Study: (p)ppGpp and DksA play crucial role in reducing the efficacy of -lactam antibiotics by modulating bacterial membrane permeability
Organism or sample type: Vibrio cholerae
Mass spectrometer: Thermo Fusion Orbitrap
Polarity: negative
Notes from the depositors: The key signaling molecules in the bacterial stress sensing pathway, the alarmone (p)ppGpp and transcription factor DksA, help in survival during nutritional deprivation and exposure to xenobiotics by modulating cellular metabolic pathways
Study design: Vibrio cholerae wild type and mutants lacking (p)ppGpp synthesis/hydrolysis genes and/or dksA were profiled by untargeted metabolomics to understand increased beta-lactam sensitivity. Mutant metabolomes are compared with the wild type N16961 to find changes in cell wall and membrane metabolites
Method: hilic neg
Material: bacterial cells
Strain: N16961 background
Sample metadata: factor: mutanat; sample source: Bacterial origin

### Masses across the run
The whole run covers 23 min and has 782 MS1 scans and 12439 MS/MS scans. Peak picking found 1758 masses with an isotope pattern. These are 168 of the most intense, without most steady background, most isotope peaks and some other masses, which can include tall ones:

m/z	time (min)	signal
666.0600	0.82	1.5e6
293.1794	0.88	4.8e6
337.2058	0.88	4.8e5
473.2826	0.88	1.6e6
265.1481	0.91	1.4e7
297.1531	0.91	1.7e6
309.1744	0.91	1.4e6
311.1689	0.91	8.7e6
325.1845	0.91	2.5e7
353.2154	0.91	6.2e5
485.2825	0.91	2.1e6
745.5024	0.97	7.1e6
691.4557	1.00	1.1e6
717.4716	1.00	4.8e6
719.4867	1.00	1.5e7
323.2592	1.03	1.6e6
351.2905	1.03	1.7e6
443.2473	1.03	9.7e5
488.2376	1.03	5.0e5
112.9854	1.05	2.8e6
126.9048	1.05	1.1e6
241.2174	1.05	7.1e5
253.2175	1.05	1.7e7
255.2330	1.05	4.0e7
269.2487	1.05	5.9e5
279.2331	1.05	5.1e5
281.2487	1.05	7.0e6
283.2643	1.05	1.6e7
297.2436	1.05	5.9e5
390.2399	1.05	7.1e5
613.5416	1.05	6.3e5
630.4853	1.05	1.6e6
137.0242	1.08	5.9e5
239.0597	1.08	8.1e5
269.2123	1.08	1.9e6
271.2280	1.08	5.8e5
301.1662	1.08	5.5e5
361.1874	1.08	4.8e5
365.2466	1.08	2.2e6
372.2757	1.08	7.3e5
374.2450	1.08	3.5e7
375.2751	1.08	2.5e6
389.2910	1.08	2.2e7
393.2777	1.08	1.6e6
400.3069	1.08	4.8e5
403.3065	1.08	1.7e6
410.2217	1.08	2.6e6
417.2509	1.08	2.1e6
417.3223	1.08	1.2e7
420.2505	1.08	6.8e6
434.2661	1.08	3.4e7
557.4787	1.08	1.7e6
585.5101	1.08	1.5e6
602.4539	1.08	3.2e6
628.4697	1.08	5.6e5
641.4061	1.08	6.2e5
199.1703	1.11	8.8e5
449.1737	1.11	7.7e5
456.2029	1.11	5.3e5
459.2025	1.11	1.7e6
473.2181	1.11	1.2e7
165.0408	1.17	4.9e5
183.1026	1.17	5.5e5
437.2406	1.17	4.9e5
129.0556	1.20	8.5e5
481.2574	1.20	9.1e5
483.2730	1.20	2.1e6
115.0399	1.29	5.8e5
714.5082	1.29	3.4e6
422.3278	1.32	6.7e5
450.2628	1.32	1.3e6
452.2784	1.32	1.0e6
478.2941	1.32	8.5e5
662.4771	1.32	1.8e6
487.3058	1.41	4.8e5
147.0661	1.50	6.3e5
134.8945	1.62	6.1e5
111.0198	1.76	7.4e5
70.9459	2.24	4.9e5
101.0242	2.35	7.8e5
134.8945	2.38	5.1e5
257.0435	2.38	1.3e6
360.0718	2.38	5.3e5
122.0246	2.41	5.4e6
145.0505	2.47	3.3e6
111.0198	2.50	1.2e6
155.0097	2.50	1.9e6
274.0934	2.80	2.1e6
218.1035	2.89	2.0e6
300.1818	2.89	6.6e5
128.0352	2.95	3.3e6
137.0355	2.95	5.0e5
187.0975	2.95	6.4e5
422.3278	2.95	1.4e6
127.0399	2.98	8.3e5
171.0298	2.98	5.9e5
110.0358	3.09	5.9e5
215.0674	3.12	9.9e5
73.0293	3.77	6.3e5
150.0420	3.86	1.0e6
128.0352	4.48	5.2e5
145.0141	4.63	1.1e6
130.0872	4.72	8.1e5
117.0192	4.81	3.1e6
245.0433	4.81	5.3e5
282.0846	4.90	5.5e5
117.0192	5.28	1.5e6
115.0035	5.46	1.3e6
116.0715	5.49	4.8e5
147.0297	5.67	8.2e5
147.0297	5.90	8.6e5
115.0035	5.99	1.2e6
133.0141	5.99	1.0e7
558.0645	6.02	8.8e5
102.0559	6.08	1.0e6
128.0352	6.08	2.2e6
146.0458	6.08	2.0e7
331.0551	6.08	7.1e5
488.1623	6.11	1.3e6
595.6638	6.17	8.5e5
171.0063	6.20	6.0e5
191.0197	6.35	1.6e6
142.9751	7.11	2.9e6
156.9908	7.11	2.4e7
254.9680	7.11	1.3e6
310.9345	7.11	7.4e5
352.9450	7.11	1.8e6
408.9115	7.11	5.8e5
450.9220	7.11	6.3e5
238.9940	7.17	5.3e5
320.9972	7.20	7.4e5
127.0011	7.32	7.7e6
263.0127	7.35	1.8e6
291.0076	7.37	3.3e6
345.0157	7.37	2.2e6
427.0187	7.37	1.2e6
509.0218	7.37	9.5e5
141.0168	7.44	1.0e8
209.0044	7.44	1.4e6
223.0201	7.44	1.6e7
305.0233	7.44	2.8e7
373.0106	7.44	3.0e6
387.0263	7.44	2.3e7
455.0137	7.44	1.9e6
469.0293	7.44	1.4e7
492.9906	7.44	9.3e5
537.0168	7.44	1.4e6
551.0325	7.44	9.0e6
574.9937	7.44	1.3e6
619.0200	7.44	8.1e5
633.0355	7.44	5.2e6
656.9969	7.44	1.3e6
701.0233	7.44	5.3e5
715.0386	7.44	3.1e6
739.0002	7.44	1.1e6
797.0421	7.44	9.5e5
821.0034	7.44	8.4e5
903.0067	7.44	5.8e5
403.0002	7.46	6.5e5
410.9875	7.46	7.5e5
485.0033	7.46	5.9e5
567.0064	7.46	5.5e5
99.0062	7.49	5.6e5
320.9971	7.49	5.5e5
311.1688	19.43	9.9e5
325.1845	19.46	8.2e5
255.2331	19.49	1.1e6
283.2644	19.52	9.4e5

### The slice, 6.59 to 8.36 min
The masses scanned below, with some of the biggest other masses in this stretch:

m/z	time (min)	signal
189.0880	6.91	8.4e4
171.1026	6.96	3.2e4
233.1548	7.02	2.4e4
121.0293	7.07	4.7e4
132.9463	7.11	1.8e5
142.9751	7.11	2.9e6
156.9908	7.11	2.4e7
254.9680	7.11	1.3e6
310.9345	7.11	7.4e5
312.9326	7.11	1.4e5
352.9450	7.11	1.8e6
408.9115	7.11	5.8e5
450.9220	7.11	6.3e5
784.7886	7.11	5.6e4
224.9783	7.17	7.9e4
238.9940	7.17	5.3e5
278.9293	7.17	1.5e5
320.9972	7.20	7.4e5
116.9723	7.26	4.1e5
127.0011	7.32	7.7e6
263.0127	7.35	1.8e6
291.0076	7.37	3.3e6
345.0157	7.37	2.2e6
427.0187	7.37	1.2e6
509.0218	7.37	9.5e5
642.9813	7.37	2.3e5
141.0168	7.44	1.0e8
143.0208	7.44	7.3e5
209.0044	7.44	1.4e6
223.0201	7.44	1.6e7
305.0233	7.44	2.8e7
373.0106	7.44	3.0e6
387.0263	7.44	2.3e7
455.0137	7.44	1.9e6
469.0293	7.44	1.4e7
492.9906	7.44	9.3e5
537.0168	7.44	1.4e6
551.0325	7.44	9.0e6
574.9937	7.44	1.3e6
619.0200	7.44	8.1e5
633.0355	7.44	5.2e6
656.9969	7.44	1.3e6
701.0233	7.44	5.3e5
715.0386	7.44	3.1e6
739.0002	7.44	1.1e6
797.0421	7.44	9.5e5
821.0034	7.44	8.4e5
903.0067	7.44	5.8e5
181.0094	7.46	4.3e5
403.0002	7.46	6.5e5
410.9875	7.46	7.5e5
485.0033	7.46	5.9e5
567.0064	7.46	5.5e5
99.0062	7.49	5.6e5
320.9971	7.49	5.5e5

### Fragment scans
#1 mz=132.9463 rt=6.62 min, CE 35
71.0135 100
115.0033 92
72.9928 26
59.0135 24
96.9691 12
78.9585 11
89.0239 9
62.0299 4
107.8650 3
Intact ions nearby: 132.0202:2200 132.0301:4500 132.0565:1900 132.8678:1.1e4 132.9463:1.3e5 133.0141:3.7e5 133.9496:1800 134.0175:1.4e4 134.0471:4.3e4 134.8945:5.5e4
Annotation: Reads as inorganic or metal-containing ion. A better scan would help confirm this. The spectrum may be mixed.

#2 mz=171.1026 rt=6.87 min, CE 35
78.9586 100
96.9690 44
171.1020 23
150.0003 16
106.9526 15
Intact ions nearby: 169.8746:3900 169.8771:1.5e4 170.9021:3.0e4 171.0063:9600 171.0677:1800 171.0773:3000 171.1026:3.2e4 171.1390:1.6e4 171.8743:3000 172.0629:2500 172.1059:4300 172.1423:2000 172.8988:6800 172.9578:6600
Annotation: Tentative composition C9H15O3-. A better scan would help confirm this. Some main peaks are unassigned, so the spectrum may be mixed. The spectrum may be mixed.

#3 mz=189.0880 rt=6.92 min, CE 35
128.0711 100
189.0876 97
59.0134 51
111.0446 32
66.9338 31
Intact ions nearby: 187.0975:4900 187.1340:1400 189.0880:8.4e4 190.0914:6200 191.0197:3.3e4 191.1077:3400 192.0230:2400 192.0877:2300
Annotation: [M-H]- of C7H14N2O4; a weak lead is 2,6-diaminopimelic acid, NC(CCCC(N)C(=O)O)C(=O)O or something close to it. Class: Carboxylic acids and derivatives.
Candidates for C7H14N2O4 [M-H]-, with the chance of each: 0.42 2,6-diaminopimelic acid, NC(CCCC(N)C(=O)O)C(=O)O; 0.58 other
Annotated peaks: m/z 189.0876 C7H13N2O4- (precursor); m/z 128.0711 C6H10NO2-; m/z 111.0446 C6H7O2-; m/z 59.0134 C2H3O2-

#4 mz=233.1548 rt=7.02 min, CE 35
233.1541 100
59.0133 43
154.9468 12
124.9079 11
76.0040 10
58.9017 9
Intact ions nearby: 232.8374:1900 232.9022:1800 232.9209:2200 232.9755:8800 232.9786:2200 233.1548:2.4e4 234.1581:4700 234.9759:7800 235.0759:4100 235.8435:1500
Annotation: Ion formula C15H21O2-; adduct and structure open.
Annotated peaks: m/z 233.1541 C15H21O2- (precursor); m/z 59.0133 C2H3O2-

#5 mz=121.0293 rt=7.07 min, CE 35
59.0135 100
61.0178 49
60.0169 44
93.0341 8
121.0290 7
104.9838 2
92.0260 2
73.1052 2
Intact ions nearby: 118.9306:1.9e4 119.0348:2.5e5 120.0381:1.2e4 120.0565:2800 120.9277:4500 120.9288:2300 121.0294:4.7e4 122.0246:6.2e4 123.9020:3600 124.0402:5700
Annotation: C7H5O2-; most likely C7H6O2 as [M-H]-. No structure assigned.

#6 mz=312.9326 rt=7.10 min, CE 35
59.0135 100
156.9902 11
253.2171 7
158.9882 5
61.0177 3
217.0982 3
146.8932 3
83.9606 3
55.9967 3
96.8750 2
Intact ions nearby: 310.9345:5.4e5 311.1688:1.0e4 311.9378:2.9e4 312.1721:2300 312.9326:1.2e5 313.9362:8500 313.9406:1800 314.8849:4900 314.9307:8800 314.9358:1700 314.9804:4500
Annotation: Tentative formulas, best first: C7H5O10S2- 0.20. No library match.

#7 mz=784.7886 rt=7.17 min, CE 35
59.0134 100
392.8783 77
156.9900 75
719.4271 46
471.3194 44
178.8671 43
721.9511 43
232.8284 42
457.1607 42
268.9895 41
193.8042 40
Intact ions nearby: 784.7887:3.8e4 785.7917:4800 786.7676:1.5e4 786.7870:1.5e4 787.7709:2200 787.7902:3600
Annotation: Reads as salt cluster ion (C9H13O24S2Na6K2-). A better scan would help confirm this.

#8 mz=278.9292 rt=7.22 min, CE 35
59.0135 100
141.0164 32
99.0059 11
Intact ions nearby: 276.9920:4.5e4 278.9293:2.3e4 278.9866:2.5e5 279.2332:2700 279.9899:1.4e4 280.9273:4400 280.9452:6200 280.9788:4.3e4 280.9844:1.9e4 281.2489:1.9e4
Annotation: Reads as salt cluster ion (C4H6O8ClNaK-). The spectrum may be mixed.

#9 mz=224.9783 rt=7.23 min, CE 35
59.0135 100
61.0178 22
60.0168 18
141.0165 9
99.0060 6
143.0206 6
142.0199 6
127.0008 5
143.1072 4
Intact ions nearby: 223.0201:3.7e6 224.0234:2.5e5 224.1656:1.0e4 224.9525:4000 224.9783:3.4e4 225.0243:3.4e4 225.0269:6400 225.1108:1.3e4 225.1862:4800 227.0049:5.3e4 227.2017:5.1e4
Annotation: Reads as salt cluster ion (C5H7O6NaK-). The spectrum may be mixed.

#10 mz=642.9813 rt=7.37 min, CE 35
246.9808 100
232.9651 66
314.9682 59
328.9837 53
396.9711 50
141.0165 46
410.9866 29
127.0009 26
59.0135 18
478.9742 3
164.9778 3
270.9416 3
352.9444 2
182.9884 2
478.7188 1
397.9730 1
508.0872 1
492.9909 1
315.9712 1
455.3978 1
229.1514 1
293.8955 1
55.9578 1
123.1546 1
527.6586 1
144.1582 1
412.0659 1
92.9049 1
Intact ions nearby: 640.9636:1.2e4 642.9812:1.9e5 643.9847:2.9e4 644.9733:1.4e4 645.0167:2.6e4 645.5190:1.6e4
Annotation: Reads as inorganic or metal-containing ion.

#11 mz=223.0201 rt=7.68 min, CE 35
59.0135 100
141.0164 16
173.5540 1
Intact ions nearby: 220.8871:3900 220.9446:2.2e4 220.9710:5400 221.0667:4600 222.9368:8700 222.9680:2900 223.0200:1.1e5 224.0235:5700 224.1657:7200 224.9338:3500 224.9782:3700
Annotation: Reads as salt cluster ion (C6H9O6Na2-).

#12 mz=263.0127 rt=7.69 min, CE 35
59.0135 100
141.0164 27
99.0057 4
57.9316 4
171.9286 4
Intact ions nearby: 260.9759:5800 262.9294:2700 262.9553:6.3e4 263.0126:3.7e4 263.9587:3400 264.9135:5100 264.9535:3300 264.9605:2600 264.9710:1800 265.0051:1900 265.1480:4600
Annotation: Reads as salt cluster ion (C6H10O7Na3-). The spectrum may be mixed.

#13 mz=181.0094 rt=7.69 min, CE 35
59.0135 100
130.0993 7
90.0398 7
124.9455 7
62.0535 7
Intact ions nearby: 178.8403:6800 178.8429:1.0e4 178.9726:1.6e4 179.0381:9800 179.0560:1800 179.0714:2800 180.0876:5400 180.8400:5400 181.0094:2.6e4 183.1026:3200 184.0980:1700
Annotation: Reads as salt cluster ion (C4H7O5Na2-). A better scan would help confirm this.

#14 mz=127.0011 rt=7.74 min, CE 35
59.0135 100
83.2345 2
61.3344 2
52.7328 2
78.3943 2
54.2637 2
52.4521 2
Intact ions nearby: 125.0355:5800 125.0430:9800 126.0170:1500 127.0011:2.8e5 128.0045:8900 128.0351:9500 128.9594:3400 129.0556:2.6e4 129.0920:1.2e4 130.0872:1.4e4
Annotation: C3H4NaO4-; most likely C3H6O4 as [M+Na-2H]-. No structure assigned. Another ion of the same compound would help confirm this.
Annotated peaks: m/z 59.0135 C2H3O2-

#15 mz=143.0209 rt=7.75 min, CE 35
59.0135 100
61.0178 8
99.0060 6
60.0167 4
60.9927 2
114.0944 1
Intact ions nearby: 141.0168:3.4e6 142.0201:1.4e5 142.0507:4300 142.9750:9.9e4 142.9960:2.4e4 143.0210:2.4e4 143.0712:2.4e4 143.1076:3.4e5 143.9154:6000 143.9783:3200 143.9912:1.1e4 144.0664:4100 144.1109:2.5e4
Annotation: Tentative composition C3H3N4O3-. The spectrum may be mixed.

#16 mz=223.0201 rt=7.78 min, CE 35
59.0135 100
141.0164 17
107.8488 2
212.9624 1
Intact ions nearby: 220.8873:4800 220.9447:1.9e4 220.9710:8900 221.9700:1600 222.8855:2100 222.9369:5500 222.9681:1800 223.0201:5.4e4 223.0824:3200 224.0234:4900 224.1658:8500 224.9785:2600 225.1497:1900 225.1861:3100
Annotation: Reads as salt cluster ion (C6H9O6Na2-). A better scan would help confirm this.

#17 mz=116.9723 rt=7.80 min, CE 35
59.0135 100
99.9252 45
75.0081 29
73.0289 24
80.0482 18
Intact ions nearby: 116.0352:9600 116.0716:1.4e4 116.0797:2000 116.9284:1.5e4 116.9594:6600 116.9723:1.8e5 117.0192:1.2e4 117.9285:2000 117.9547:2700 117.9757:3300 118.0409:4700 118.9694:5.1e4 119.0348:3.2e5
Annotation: No formula scored well. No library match.

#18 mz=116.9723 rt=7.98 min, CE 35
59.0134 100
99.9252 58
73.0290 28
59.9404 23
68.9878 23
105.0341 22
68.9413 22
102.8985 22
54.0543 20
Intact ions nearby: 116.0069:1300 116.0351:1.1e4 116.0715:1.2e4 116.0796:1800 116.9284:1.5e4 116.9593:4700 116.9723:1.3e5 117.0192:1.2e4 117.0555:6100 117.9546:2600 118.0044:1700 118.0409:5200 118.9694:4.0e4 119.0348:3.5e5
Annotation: No formula scored well. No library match.

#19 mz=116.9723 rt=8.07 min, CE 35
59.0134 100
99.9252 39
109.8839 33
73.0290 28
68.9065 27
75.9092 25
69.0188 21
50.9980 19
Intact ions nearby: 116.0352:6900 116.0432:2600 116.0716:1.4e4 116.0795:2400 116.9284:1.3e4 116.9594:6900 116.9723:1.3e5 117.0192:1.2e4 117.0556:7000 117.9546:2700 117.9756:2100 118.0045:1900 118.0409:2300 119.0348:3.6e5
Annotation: No formula scored well. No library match.

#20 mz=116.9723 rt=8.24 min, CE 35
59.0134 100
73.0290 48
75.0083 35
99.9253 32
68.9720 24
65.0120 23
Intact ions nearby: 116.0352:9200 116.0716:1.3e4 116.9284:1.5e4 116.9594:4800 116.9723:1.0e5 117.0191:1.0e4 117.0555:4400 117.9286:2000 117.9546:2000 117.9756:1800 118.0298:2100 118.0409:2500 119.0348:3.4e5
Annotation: No formula scored well. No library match.

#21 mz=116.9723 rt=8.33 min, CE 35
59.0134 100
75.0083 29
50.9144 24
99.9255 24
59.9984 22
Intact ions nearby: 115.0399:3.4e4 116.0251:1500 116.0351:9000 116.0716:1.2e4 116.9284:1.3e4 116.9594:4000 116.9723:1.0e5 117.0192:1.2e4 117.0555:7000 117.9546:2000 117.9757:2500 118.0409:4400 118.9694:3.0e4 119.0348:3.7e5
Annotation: No formula scored well. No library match.

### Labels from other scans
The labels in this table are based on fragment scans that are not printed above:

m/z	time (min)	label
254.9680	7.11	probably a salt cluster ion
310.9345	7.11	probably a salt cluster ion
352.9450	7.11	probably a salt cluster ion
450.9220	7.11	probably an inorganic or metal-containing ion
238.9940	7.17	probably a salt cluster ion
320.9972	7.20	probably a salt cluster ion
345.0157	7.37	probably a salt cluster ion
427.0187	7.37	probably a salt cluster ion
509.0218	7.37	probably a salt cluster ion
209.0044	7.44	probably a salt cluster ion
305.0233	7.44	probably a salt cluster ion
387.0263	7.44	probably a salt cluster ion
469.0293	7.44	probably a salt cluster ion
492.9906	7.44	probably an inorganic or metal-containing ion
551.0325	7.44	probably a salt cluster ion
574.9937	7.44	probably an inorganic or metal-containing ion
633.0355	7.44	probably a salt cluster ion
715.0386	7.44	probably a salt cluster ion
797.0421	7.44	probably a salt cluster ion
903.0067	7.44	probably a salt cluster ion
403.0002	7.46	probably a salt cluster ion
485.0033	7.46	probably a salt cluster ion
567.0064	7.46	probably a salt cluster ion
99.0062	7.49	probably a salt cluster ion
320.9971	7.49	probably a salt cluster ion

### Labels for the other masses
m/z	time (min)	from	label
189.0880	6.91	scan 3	tentatively 2,6-diaminopimelic acid or an isomer, C7H14N2O4 [M-H]-
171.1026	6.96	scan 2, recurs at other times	tentatively C9H15O3- (the spectrum may be mixed) (perhaps background, or a peak's tail)
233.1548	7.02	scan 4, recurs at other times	C15H21O2- (perhaps background, or a peak's tail)
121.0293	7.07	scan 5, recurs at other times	probably C7H6O2 [M-H]- (perhaps background, or a peak's tail)
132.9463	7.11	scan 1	probably an inorganic or metal-containing ion
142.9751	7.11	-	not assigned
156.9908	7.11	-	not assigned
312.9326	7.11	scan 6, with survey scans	probably an isotope peak of 310.9345
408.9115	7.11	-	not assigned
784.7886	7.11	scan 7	probably a salt cluster ion
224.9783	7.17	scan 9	probably a salt cluster ion
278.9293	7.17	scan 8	probably a salt cluster ion
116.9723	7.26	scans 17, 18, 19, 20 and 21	not assigned
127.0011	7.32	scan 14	probably C3H6O4 [M+Na-2H]-
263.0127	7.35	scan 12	probably a salt cluster ion
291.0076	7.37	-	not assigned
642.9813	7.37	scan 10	probably an inorganic or metal-containing ion
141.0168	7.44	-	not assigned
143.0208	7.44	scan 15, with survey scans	probably an isotope peak of 141.0168, and not the ion that its scan alone suggests
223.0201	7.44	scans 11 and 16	probably a salt cluster ion
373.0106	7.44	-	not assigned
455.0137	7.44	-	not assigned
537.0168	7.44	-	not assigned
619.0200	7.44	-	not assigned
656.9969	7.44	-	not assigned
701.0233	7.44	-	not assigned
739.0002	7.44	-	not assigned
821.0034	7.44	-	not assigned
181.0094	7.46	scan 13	probably a salt cluster ion
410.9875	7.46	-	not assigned